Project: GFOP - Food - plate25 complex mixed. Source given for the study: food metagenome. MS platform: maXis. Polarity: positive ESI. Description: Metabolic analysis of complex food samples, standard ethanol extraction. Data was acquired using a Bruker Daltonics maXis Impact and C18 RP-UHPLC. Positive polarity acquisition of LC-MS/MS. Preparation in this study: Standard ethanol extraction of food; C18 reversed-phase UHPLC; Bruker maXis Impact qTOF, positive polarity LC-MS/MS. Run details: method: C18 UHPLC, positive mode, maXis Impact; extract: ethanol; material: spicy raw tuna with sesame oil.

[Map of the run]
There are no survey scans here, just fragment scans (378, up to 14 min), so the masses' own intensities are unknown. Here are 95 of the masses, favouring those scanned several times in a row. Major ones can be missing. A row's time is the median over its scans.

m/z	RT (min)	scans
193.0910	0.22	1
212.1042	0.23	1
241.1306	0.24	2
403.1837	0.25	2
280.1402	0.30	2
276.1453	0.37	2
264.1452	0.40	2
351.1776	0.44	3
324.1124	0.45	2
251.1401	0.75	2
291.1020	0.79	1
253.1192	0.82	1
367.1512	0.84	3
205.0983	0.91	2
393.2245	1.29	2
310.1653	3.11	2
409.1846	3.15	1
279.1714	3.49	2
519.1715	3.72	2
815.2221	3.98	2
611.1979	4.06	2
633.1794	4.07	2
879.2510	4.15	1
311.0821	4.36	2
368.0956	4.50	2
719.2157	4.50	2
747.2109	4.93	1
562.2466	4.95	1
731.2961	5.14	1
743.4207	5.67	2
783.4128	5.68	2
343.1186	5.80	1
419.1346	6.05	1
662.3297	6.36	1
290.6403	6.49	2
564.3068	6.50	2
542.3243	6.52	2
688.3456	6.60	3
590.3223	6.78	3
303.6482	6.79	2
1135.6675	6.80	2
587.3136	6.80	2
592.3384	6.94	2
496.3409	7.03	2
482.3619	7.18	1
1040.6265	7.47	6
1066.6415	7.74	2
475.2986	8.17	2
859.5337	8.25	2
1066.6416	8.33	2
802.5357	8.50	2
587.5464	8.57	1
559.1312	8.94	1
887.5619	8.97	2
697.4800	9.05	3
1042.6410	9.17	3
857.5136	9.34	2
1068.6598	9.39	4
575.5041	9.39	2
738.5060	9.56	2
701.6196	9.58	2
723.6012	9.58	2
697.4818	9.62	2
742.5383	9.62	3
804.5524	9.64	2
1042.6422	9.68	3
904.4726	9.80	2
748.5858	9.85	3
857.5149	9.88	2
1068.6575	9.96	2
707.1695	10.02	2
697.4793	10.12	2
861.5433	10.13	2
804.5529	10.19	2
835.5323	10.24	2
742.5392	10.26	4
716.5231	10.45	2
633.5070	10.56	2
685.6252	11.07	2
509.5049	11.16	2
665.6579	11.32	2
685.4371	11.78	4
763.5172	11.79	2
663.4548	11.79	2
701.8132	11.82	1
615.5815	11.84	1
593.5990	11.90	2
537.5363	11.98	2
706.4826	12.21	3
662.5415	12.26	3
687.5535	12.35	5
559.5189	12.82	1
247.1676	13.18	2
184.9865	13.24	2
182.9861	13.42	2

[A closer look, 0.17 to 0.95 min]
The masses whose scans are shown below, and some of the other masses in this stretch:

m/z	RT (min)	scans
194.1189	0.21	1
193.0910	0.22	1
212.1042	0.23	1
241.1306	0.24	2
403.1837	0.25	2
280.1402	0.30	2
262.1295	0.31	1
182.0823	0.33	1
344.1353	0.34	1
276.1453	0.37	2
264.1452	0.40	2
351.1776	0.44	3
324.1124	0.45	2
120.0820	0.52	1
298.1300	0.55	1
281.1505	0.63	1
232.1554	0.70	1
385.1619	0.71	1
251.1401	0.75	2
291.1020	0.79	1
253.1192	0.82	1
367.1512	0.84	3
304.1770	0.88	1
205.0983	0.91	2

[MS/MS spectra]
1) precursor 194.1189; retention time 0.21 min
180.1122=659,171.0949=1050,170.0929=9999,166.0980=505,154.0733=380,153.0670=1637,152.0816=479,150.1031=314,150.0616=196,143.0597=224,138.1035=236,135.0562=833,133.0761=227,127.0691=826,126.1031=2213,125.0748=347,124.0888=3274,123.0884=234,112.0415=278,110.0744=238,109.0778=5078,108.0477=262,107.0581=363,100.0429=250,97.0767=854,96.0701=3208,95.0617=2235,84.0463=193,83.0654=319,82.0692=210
No annotation.

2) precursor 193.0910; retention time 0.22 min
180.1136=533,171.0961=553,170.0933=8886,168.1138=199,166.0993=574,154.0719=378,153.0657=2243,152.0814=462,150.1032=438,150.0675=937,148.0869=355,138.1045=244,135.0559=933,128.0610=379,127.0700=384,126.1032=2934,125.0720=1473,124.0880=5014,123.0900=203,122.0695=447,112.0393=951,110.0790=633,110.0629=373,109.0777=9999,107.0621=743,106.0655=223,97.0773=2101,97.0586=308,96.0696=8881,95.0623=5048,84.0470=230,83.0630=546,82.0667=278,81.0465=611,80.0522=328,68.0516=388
Unassigned.

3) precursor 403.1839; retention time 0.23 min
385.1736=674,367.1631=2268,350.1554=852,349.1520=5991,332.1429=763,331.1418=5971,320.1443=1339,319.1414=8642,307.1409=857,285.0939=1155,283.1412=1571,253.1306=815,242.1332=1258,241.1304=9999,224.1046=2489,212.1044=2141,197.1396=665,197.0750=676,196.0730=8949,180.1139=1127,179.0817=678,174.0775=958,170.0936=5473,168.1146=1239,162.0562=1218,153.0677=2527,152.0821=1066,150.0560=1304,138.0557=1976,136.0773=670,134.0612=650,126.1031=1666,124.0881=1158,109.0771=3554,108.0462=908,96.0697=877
C16H27N4O8+; most likely C16H26N4O8 as [M+H]+. No structure assigned. (p = 0.98).
Peak formulas, by exact mass: 385.1736 C16H25N4O7+ loss of H2O | 367.1631 C16H23N4O6+ loss of 2 H2O | 349.1520 C16H21N4O5+ loss of 3 H2O | 241.1304 C10H17N4O3+ | 224.1046 C10H14N3O3+ | 212.1044 C9H14N3O3+ | 196.0730 C8H10N3O3+ | 180.1139 C9H14N3O+ | 179.0817 C9H11N2O2+ | 174.0775 C7H12NO4+ | 170.0936 C7H12N3O2+ | 168.1146 C8H14N3O+ | 162.0562 C9H8NO2+ | 153.0677 C7H9N2O2+ | 152.0821 C7H10N3O+ | 150.0560 C8H8NO2+ | 138.0557 C7H8NO2+ | 136.0773 C8H10NO+ | 134.0612 C8H8NO+ | 126.1031 C6H12N3+ | 124.0881 C6H10N3+ | 109.0771 C6H9N2+
Chance of each structure for C16H26N4O8 [M+H]+: Cn1cncc1CC(NC(=O)CCNCC(=O)C(O)C(O)C(O)CO)C(=O)O (in silico) 23% | other 77%

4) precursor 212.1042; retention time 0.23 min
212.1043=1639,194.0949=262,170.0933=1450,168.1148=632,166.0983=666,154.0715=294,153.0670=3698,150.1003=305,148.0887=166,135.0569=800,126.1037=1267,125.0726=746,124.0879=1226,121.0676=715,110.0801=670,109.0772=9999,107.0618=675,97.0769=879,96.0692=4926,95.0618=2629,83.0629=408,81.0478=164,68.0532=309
Likely N-Acetyl-3-methylhistidine, CC(=O)NC(Cc1cncn1C)C(=O)O (C9H13N3O3, [M+H]+). (p = 0.78). Likely class: Carboxylic acids and derivatives.
Peak formulas, by exact mass: 212.1043 precursor | 170.0933 C7H12N3O2+ loss of C2H2O | 168.1148 C8H14N3O+ loss of CO2 | 166.0983 C8H12N3O+ loss of CH2O2 | 153.0670 C7H9N2O2+ from *C(Cc1cncn1C)C(=O)O | 135.0569 C7H7N2O+ loss of C2H7NO2 | 126.1037 C6H12N3+ loss of C3H2O3 | 125.0726 C6H9N2O+ loss of C3H5NO2 | 124.0879 C6H10N3+ loss of C3H4O3 | 109.0772 C6H9N2+ | 107.0618 C6H7N2+ | 97.0769 C5H9N2+ from *Cc1cncn1C | 95.0618 C5H7N2+ from *Cc1cncn1C
Chance of each structure for C9H13N3O3 [M+H]+: N-Acetyl-3-methylhistidine, CC(=O)NC(Cc1cncn1C)C(=O)O 78% | N-Acetyl-1-methyl-histidine, CC(=O)NC(Cc1cn(C)cn1)C(=O)O 3% | other 19%

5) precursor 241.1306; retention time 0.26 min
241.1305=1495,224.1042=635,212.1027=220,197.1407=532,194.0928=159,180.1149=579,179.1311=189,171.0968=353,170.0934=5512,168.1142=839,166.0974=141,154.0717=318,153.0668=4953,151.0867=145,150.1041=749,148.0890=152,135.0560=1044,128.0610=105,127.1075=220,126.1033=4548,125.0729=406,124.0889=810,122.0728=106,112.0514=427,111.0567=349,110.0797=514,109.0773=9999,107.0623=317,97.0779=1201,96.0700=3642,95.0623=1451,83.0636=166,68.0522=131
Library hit: Anserine; C10H16N4O3; [M+H]+; Cn1cncc1CC(N=C(O)CCN)C(=O)O. Belongs to Peptidomimetics.
Peak formulas, by exact mass: 241.1305 precursor | 224.1042 C10H14N3O3+ loss of NH3 | 197.1407 C9H17N4O+ loss of CO2 | 194.0928 C9H12N3O2+ loss of CH5NO | 180.1149 C9H14N3O+ loss of CH3NO2 | 179.1311 C9H15N4+ loss of CH2O3 | 170.0934 C7H12N3O2+ loss of C3H5NO | 168.1142 C8H14N3O+ loss of C2H3NO2 | 153.0668 C7H9N2O2+ from *C(Cc1cncn1C)C(=O)O | 150.1041 C8H12N3+ loss of C2H5NO3 | 135.0560 C7H7N2O+ | 126.1033 C6H12N3+ | 111.0567 C5H7N2O+ | 109.0773 C6H9N2+

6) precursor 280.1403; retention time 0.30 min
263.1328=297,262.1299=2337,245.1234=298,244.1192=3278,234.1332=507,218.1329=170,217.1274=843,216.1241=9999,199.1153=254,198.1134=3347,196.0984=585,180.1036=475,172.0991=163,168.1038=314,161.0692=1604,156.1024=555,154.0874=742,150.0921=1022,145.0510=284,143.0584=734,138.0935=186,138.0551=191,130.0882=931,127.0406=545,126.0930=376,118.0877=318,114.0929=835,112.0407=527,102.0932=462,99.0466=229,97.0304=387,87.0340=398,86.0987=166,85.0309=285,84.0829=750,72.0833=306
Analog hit: a known compound | CC(C)(C)C(N)C(=O)OCC(=O)C(O)C(O)C(O)CO | [M+H]+ | delta -14.0157 | -CH2. That gives C11H21NO7 ([M+H]+). The link is tentative.
Peak formulas, by exact mass: 262.1299 C11H20NO6+ loss of H2O | 244.1192 C11H18NO5+ loss of 2 H2O | 216.1241 C10H18NO4+ loss of CH2O2 + H2O | 198.1134 C10H16NO3+ | 196.0984 C10H14NO3+ | 168.1038 C9H14NO2+ | 156.1024 C8H14NO2+ | 154.0874 C8H12NO2+ | 150.0921 C9H12NO+ | 118.0877 C5H12NO2+ | 114.0929 C6H12NO+

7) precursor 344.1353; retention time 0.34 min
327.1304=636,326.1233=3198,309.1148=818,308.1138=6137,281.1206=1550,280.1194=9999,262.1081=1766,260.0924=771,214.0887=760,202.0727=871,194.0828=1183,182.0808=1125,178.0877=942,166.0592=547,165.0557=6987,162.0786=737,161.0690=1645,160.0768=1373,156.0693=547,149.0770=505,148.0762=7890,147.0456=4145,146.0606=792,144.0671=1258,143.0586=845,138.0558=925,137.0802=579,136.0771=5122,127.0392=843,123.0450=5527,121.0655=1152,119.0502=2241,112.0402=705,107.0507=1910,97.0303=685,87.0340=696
[M+H]+ of C15H21NO8; probably N-Fructosyl tyrosine, O=C(O)C(Cc1ccc(O)cc1)NCC1(O)OC(CO)C(O)C1O or a near isomer. (p = 0.81). Likely class: Carboxylic acids and derivatives.
Peak formulas, by exact mass: 308.1138 C15H18NO6+ loss of 2 H2O | 280.1194 C14H18NO5+ loss of CH2O2 + H2O | 262.1081 C14H16NO4+ | 260.0924 C14H14NO4+ | 214.0887 C13H12NO2+ | 202.0727 C8H12NO5+ | 194.0828 C10H12NO3+ | 178.0877 C10H12NO2+ | 165.0557 C9H9O3+ | 160.0768 C10H10NO+ | 148.0762 C9H10NO+ | 147.0456 C9H7O2+ | 146.0606 C9H8NO+ | 144.0671 C6H10NO3+ | 138.0558 C7H8NO2+ | 136.0771 C8H10NO+ | 127.0392 C6H7O3+ | 123.0450 C7H7O2+ | 121.0655 C8H9O+ | 119.0502 C8H7O+ | 112.0402 C5H6NO2+ | 107.0507 C7H7O+
Chance of each structure for C15H21NO8 [M+H]+: N-(1-deoxy-fructopyranos-1-yl)-tyrosine betaine, O=C(O)C(Cc1ccc(O)cc1)NCC1(O)OCC(O)C(O)C1O 16% | N-Fructosyl tyrosine, O=C(O)C(Cc1ccc(O)cc1)NCC1(O)OC(CO)C(O)C1O 16% | O=C(O)C(Cc1ccc(O)cc1)NCC(=O)C(O)C(O)C(O)CO 4% | other 64%

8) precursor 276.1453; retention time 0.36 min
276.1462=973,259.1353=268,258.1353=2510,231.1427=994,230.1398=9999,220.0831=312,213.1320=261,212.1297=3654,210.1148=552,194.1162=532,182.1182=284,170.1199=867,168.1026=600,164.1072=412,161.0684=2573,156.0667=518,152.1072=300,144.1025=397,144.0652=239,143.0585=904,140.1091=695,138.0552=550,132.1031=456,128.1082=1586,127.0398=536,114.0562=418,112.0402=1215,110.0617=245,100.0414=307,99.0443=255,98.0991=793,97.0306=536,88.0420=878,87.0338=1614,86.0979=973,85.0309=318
Ion formula C12H22NO6+; adduct and structure open. (p = 1.00). Likely class: Carboxylic acids and derivatives.
Peak formulas, by exact mass: 276.1462 precursor | 258.1353 C12H20NO5+ loss of H2O | 230.1398 C11H20NO4+ loss of CH2O2 | 212.1297 C11H18NO3+ loss of CH2O2 + H2O | 210.1148 C11H16NO3+ | 168.1026 C9H14NO2+ | 164.1072 C10H14NO+ | 156.0667 C7H10NO3+ | 138.0552 C7H8NO2+ | 132.1031 C6H14NO2+ | 128.1082 C7H14NO+ | 127.0398 C6H7O3+ | 114.0562 C5H8NO2+ | 112.0402 C5H6NO2+ | 86.0979 C5H12N+

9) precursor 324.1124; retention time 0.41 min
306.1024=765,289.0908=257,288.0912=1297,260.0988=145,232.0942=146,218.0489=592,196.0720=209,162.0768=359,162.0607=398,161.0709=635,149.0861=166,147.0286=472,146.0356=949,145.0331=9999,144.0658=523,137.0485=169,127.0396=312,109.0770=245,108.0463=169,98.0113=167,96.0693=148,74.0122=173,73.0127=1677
C12H22NO7S+; most likely C12H21NO7S as [M+H]+. No structure assigned. (p = 0.99). Likely class: Carboxylic acids and derivatives.
Peak formulas, by exact mass: 306.1024 C12H20NO6S+ loss of H2O | 288.0912 C12H18NO5S+ loss of 2 H2O | 218.0489 C8H12NO4S+ | 145.0331 C6H9O2S+ | 144.0658 C6H10NO3+

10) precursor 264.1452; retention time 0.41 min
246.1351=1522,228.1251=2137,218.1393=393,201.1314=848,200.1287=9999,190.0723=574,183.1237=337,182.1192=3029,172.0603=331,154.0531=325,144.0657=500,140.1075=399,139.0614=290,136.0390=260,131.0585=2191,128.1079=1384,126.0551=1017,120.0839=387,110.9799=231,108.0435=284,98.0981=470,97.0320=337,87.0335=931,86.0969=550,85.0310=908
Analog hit: a known compound | CC(C)(C)C(N)C(=O)OCC(=O)C(O)C(O)C(O)CO | [M+H]+ | delta -30.0106 | -CH2O. Formula C11H21NO6, [M+H]+. The formula is firmer than the structure.
Peak formulas, by exact mass: 246.1351 C11H20NO5+ loss of H2O | 228.1251 C11H18NO4+ loss of 2 H2O | 218.1393 C10H20NO4+ loss of CH2O2 | 200.1287 C10H18NO3+ loss of CH2O2 + H2O | 182.1192 C10H16NO2+ | 140.1075 C8H14NO+ | 128.1079 C7H14NO+ | 126.0551 C6H8NO2+ | 86.0969 C5H12N+

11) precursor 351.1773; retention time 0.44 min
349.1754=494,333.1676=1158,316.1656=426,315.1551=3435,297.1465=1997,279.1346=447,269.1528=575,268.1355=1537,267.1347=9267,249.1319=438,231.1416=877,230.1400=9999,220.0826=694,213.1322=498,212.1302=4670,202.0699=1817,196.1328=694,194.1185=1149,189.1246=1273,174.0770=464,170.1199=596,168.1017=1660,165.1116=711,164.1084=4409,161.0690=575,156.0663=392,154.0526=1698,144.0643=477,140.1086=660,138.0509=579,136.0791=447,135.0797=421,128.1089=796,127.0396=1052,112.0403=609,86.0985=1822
C14H27N2O8+; most likely C14H26N2O8 as [M+H]+. No structure assigned. (p = 0.99). Likely class: Carboxylic acids and derivatives.
Peak formulas, by exact mass: 333.1676 C14H25N2O7+ loss of H2O | 315.1551 C14H23N2O6+ loss of 2 H2O | 297.1465 C14H21N2O5+ loss of 3 H2O | 279.1346 C14H19N2O4+ | 269.1528 C13H21N2O4+ | 267.1347 C13H19N2O4+ | 230.1400 C11H20NO4+ | 220.0826 C8H14NO6+ | 212.1302 C11H18NO3+ | 194.1185 C11H16NO2+ | 189.1246 C8H17N2O3+ | 174.0770 C7H12NO4+ | 164.1084 C10H14NO+ | 154.0526 C10H6N2+• | 140.1086 C8H14NO+ | 127.0396 C6H7O3+ | 112.0403 C5H6NO2+
Chance of each structure for C14H26N2O8 [M+H]+: CC(C)CC(NCC(=O)C(O)C(O)C(O)CO)C(=O)NCC(=O)O (in silico) 10% | CCC(C)C(NCC(=O)C(O)C(O)C(O)CO)C(=O)NCC(=O)O (in silico) 4% | other 86%

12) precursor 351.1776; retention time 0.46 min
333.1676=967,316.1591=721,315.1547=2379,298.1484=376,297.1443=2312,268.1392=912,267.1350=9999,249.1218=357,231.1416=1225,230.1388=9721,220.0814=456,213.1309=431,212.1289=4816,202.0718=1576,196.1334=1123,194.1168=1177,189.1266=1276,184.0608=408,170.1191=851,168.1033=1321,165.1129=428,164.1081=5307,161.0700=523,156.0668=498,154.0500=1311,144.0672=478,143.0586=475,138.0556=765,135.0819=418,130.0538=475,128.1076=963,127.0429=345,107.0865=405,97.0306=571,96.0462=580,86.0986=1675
C14H27N2O8+; most likely C14H26N2O8 as [M+H]+. No structure assigned. (p = 0.99). Likely class: Carboxylic acids and derivatives.
Peak formulas, by exact mass: 333.1676 C14H25N2O7+ loss of H2O | 267.1350 C13H19N2O4+ | 230.1388 C11H20NO4+ | 212.1289 C11H18NO3+ | 202.0718 C8H12NO5+ | 196.1334 C11H18NO2+ | 184.0608 C8H10NO4+ | 170.1191 C9H16NO2+ | 168.1033 C9H14NO2+ | 164.1081 C10H14NO+ | 156.0668 C7H10NO3+ | 154.0500 C7H8NO3+ | 144.0672 C6H10NO3+ | 138.0556 C7H8NO2+ | 135.0819 C9H11O+ | 128.1076 C7H14NO+ | 107.0865 C8H11+
Chance of each structure for C14H26N2O8 [M+H]+: CC(C)CC(NCC(=O)C(O)C(O)C(O)CO)C(=O)NCC(=O)O (in silico) 10% | CCC(C)C(NCC(=O)C(O)C(O)C(O)CO)C(=O)NCC(=O)O (in silico) 4% | other 86%

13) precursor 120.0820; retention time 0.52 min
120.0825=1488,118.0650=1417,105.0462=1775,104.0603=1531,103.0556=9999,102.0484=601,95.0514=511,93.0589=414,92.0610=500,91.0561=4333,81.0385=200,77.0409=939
Neutral losses: NH3 to 103.0556. By mass alone: 118.0650 C8H8N+, 103.0556 C8H7+.

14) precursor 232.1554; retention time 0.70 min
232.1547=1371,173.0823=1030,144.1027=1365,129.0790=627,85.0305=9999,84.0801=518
Ion formula probably C11H22NO4+. This spectrum alone may not be enough to confirm it. Much of the strong signal is not assigned to this ion.

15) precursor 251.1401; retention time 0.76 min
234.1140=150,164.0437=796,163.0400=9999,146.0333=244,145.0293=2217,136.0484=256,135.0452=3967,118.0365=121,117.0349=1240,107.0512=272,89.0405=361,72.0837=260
Likely Caffeoyl putrescin, NCCCCNC(=O)C=Cc1ccc(O)c(O)c1 (C13H18N2O3, [M+H]+). (p = 0.88). Likely class: Cinnamic acids and derivatives.
Peak formulas, by exact mass: 163.0400 C9H7O3+ caffeoyl acylium | 135.0452 C8H7O2+ from *C=Cc1ccc(O)c(O)c1 | 117.0349 C8H5O+
Chance of each structure for C13H18N2O3 [M+H]+: Caffeoyl putrescin, NCCCCNC(=O)C=Cc1ccc(O)c(O)c1 88% | other 12%

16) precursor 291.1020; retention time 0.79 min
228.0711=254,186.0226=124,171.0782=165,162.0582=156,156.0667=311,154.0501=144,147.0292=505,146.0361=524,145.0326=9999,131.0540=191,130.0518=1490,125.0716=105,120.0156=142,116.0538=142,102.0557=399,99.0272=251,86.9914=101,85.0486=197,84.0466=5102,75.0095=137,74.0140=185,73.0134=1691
Likely Glutamyl-S-allylcysteine, C=CCSCC(NC(=O)CCC(N)C(=O)O)C(=O)O (C11H18N2O5S, [M+H]+). (p = 0.83).
Peak formulas, by exact mass: 147.0292 C5H7O5+ | 145.0326 C6H9O2S+ from *C(CSCC=C)C(=O)O
Chance of each structure for C11H18N2O5S [M+H]+: Glutamyl-S-allylcysteine, C=CCSCC(NC(=O)CCC(N)C(=O)O)C(=O)O 83% | other 17%

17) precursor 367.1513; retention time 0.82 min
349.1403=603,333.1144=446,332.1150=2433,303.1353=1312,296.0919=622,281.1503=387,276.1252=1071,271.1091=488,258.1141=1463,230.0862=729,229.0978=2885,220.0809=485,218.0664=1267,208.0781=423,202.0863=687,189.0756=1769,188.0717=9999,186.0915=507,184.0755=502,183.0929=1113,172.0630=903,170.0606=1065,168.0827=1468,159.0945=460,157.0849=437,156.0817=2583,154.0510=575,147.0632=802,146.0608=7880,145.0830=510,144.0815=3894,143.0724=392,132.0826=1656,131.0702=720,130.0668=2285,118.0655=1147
C17H22N2O7, [M+H]+: 1-beta-D-Glucopyranosyl-L-tryptophan or an isomer (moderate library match). NC(Cc1cn(C2OC(CO)C(O)C(O)C2O)c2ccccc12)C(=O)O. Belongs to Nucleosides, nucleotides, and analogues / Nucleoside and nucleotide analogues.
Peak formulas, by exact mass: 332.1150 C17H18NO6+ loss of H2O + NH3 | 303.1353 C16H19N2O4+ loss of CH2O2 + H2O | 276.1252 C15H18NO4+ loss of C2H5NO3 | 258.1141 C15H16NO3+ | 229.0978 C13H13N2O2+ | 218.0664 C8H12NO6+ | 208.0781 C14H10NO+ | 202.0863 C12H12NO2+ | 188.0717 C11H10NO2+ | 186.0915 C12H12NO+ | 183.0929 C12H11N2+ | 170.0606 C11H8NO+ | 168.0827 C12H10N+ | 156.0817 C11H10N+ | 154.0510 C7H8NO3+ | 146.0608 C9H8NO+ | 144.0815 C10H10N+ | 130.0668 C9H8N+ | 118.0655 C8H8N+

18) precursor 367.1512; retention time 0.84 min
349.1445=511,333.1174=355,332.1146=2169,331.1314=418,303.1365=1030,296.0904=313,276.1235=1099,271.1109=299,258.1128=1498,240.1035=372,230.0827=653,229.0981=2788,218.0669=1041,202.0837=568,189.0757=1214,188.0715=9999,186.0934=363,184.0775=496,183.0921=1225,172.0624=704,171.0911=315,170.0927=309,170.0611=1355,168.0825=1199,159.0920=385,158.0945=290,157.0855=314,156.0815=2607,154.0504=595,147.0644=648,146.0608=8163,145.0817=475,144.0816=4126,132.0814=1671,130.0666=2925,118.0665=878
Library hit: 1-beta-D-Glucopyranosyl-L-tryptophan; C17H22N2O7; [M+H]+; NC(Cc1cn(C2OC(CO)C(O)C(O)C2O)c2ccccc12)C(=O)O. Isomers are not excluded.
Peak formulas, by exact mass: 332.1146 C17H18NO6+ loss of H2O + NH3 | 303.1365 C16H19N2O4+ loss of CH2O2 + H2O | 276.1235 C15H18NO4+ loss of C2H5NO3 | 258.1128 C15H16NO3+ | 240.1035 C15H14NO2+ | 230.0827 C13H12NO3+ | 229.0981 C13H13N2O2+ | 218.0669 C8H12NO6+ | 188.0715 C11H10NO2+ | 186.0934 C12H12NO+ | 184.0775 C12H10NO+ | 183.0921 C12H11N2+ | 172.0624 C7H10NO4+ | 170.0611 C11H8NO+ | 168.0825 C12H10N+ | 159.0920 C10H11N2+ tryptophan immonium | 156.0815 C11H10N+ | 154.0504 C7H8NO3+ | 146.0608 C9H8NO+ | 144.0816 C10H10N+ | 132.0814 C9H10N+ | 130.0666 C9H8N+ indolylmethyl (quinolinium) | 118.0665 C8H8N+

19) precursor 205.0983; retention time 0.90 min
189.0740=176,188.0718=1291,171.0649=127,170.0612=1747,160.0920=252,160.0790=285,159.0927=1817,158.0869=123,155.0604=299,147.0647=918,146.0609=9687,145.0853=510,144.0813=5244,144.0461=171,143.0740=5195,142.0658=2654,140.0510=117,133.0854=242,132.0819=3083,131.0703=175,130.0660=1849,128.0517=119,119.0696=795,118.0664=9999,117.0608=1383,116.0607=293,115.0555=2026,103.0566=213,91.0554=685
Neutral formula C11H12N2O2 ([M+H]+); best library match Tryptophan, SMILES NC(Cc1c[nH]c2ccccc12)C(=O)O. Class: Organoheterocyclic compounds / Indoles and derivatives.
Peak formulas, by exact mass: 188.0718 C11H10NO2+ loss of NH3 | 170.0612 C11H8NO+ loss of H2O + NH3 | 159.0927 C10H11N2+ tryptophan immonium | 146.0609 C9H8NO+ loss of C2H5NO | 144.0813 C10H10N+ loss of CH3NO2 | 143.0740 C10H9N+• | 142.0658 C10H8N+ loss of CH5NO2 | 132.0819 C9H10N+ from *Cc1c[nH]c2ccccc12 | 130.0660 C9H8N+ indolylmethyl (quinolinium) | 118.0664 C8H8N+ from *c1c[nH]c2ccccc12 | 115.0555 C9H7+ loss of C2H6N2O2 | 91.0554 C7H7+

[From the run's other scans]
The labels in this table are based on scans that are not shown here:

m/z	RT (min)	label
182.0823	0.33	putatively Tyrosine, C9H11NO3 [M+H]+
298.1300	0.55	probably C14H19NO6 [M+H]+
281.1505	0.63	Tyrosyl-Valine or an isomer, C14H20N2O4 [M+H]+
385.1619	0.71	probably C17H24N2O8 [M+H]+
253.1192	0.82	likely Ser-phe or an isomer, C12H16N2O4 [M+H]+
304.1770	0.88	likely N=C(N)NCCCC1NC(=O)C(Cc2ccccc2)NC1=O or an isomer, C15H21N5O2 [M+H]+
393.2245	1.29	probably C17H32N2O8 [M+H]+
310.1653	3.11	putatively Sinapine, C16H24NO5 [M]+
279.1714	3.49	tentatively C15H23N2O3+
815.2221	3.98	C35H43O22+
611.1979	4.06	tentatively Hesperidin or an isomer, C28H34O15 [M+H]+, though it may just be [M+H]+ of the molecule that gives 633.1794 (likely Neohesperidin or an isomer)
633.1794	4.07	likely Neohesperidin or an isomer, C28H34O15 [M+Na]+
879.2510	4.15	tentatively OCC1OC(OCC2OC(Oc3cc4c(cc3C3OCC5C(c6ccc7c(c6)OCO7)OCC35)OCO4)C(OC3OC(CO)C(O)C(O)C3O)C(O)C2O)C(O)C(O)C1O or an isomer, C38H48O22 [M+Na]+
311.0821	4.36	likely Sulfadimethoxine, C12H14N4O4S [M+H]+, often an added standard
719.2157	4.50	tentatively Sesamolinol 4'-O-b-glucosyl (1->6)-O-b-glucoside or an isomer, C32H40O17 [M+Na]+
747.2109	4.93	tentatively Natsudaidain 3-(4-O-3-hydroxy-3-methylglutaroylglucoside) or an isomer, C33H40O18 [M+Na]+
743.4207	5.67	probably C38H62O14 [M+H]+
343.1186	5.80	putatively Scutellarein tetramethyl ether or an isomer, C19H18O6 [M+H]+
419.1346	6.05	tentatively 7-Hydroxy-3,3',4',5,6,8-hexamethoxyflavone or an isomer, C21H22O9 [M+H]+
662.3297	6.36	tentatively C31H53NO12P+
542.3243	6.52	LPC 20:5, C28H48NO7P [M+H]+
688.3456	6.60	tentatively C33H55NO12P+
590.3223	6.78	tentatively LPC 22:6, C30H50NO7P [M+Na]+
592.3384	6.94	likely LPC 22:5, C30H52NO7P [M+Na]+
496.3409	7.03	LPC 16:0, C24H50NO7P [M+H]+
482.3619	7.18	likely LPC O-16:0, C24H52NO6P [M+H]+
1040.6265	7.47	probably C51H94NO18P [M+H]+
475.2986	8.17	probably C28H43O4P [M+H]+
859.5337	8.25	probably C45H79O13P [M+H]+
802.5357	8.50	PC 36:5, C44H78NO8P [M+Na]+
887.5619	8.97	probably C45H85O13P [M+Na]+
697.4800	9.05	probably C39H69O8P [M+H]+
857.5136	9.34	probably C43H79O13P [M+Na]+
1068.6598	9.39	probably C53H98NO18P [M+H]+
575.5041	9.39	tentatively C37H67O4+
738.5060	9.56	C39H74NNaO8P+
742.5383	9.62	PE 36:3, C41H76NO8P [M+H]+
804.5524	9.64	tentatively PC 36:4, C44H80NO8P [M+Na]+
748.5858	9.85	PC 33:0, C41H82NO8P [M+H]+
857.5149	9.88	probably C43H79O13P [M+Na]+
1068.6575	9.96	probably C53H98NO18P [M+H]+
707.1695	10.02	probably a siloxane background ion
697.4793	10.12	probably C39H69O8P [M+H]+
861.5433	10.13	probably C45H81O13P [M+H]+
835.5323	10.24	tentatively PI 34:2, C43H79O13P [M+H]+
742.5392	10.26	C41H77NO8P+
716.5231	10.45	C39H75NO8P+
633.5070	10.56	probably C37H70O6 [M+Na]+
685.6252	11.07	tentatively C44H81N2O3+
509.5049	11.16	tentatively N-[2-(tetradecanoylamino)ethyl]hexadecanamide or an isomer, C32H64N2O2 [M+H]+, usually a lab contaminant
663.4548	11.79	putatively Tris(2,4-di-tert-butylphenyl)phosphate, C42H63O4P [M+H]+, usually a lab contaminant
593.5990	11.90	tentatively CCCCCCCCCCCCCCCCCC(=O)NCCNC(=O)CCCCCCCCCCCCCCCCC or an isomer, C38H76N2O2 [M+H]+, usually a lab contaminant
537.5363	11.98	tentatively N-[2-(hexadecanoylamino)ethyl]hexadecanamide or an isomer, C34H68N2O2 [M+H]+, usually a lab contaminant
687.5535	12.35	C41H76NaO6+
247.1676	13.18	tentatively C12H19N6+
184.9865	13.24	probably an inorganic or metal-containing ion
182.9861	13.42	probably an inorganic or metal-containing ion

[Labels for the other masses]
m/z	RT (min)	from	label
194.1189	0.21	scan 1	unknown
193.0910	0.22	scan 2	unknown
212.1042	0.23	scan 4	likely N-Acetyl-3-methylhistidine, C9H13N3O3 [M+H]+
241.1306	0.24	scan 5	putatively Anserine, C10H16N4O3 [M+H]+
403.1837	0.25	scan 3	probably C16H26N4O8 [M+H]+
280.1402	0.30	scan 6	probably C11H21NO7 [M+H]+
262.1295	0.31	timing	probably [M+H-H2O]+ of the molecule that gives 280.1402 (C11H21NO7)
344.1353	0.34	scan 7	likely N-Fructosyl tyrosine or an isomer, C15H21NO8 [M+H]+
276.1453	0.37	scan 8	C12H22NO6+
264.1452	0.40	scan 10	probably C11H21NO6 [M+H]+
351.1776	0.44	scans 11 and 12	probably C14H26N2O8 [M+H]+
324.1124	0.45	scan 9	probably C12H21NO7S [M+H]+
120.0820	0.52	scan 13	unknown
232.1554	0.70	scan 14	tentatively C11H22NO4+ (the spectrum may be mixed)
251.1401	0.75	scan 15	likely Caffeoyl putrescin, C13H18N2O3 [M+H]+
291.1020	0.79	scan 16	likely Glutamyl-S-allylcysteine, C11H18N2O5S [M+H]+
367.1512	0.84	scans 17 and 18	putatively 1-beta-D-Glucopyranosyl-L-tryptophan, C17H22N2O7 [M+H]+
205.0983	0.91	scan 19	putatively Tryptophan, C11H12N2O2 [M+H]+
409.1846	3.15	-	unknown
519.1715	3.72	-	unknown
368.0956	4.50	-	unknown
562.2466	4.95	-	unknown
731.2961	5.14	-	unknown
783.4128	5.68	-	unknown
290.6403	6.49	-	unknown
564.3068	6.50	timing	probably [M+Na]+ of the molecule that gives 542.3243 (LPC 20:5)
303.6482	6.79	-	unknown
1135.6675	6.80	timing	probably [2M+H]+ of the molecule that gives 590.3223 (tentatively LPC 22:6)
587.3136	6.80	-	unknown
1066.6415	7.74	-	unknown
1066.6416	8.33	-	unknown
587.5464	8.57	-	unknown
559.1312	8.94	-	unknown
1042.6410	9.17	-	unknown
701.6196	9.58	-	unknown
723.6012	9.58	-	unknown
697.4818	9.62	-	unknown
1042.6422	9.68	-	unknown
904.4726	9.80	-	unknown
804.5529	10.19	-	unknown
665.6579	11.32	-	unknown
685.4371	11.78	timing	probably [M+Na]+ of the molecule that gives 663.4548 (putatively Tris(2,4-di-tert-butylphenyl)phosphate), usually a lab contaminant
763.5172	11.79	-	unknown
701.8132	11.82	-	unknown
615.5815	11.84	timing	probably [M+Na]+ of the molecule that gives 593.5990 (C38H76N2O2), usually a lab contaminant
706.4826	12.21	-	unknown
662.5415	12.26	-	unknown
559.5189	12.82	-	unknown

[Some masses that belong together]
- At 0.30 min, 2 masses probably come from one molecule, C11H21NO7: 280.1402 [M+H]+ and 262.1295 [M+H-H2O]+.
- At 6.52 min, 2 masses probably come from one molecule, LPC 20:5 (C28H48NO7P): 542.3243 [M+H]+ and 564.3068 [M+Na]+.
- At 6.78 min, 2 masses probably come from one molecule, tentatively LPC 22:6 (C30H50NO7P): 590.3223 [M+Na]+ and 1135.6675 [2M+H]+.
- At 11.79 min, 2 masses probably come from one molecule, putatively Tris(2,4-di-tert-butylphenyl)phosphate (C42H63O4P), usually a lab contaminant: 663.4548 [M+H]+ and 685.4371 [M+Na]+.
- At 11.90 min, 2 masses probably come from one molecule, tentatively CCCCCCCCCCCCCCCCCC(=O)NCCNC(=O)CCCCCCCCCCCCCCCCC or an isomer (C38H76N2O2), usually a lab contaminant: 593.5990 [M+H]+ and 615.5815 [M+Na]+.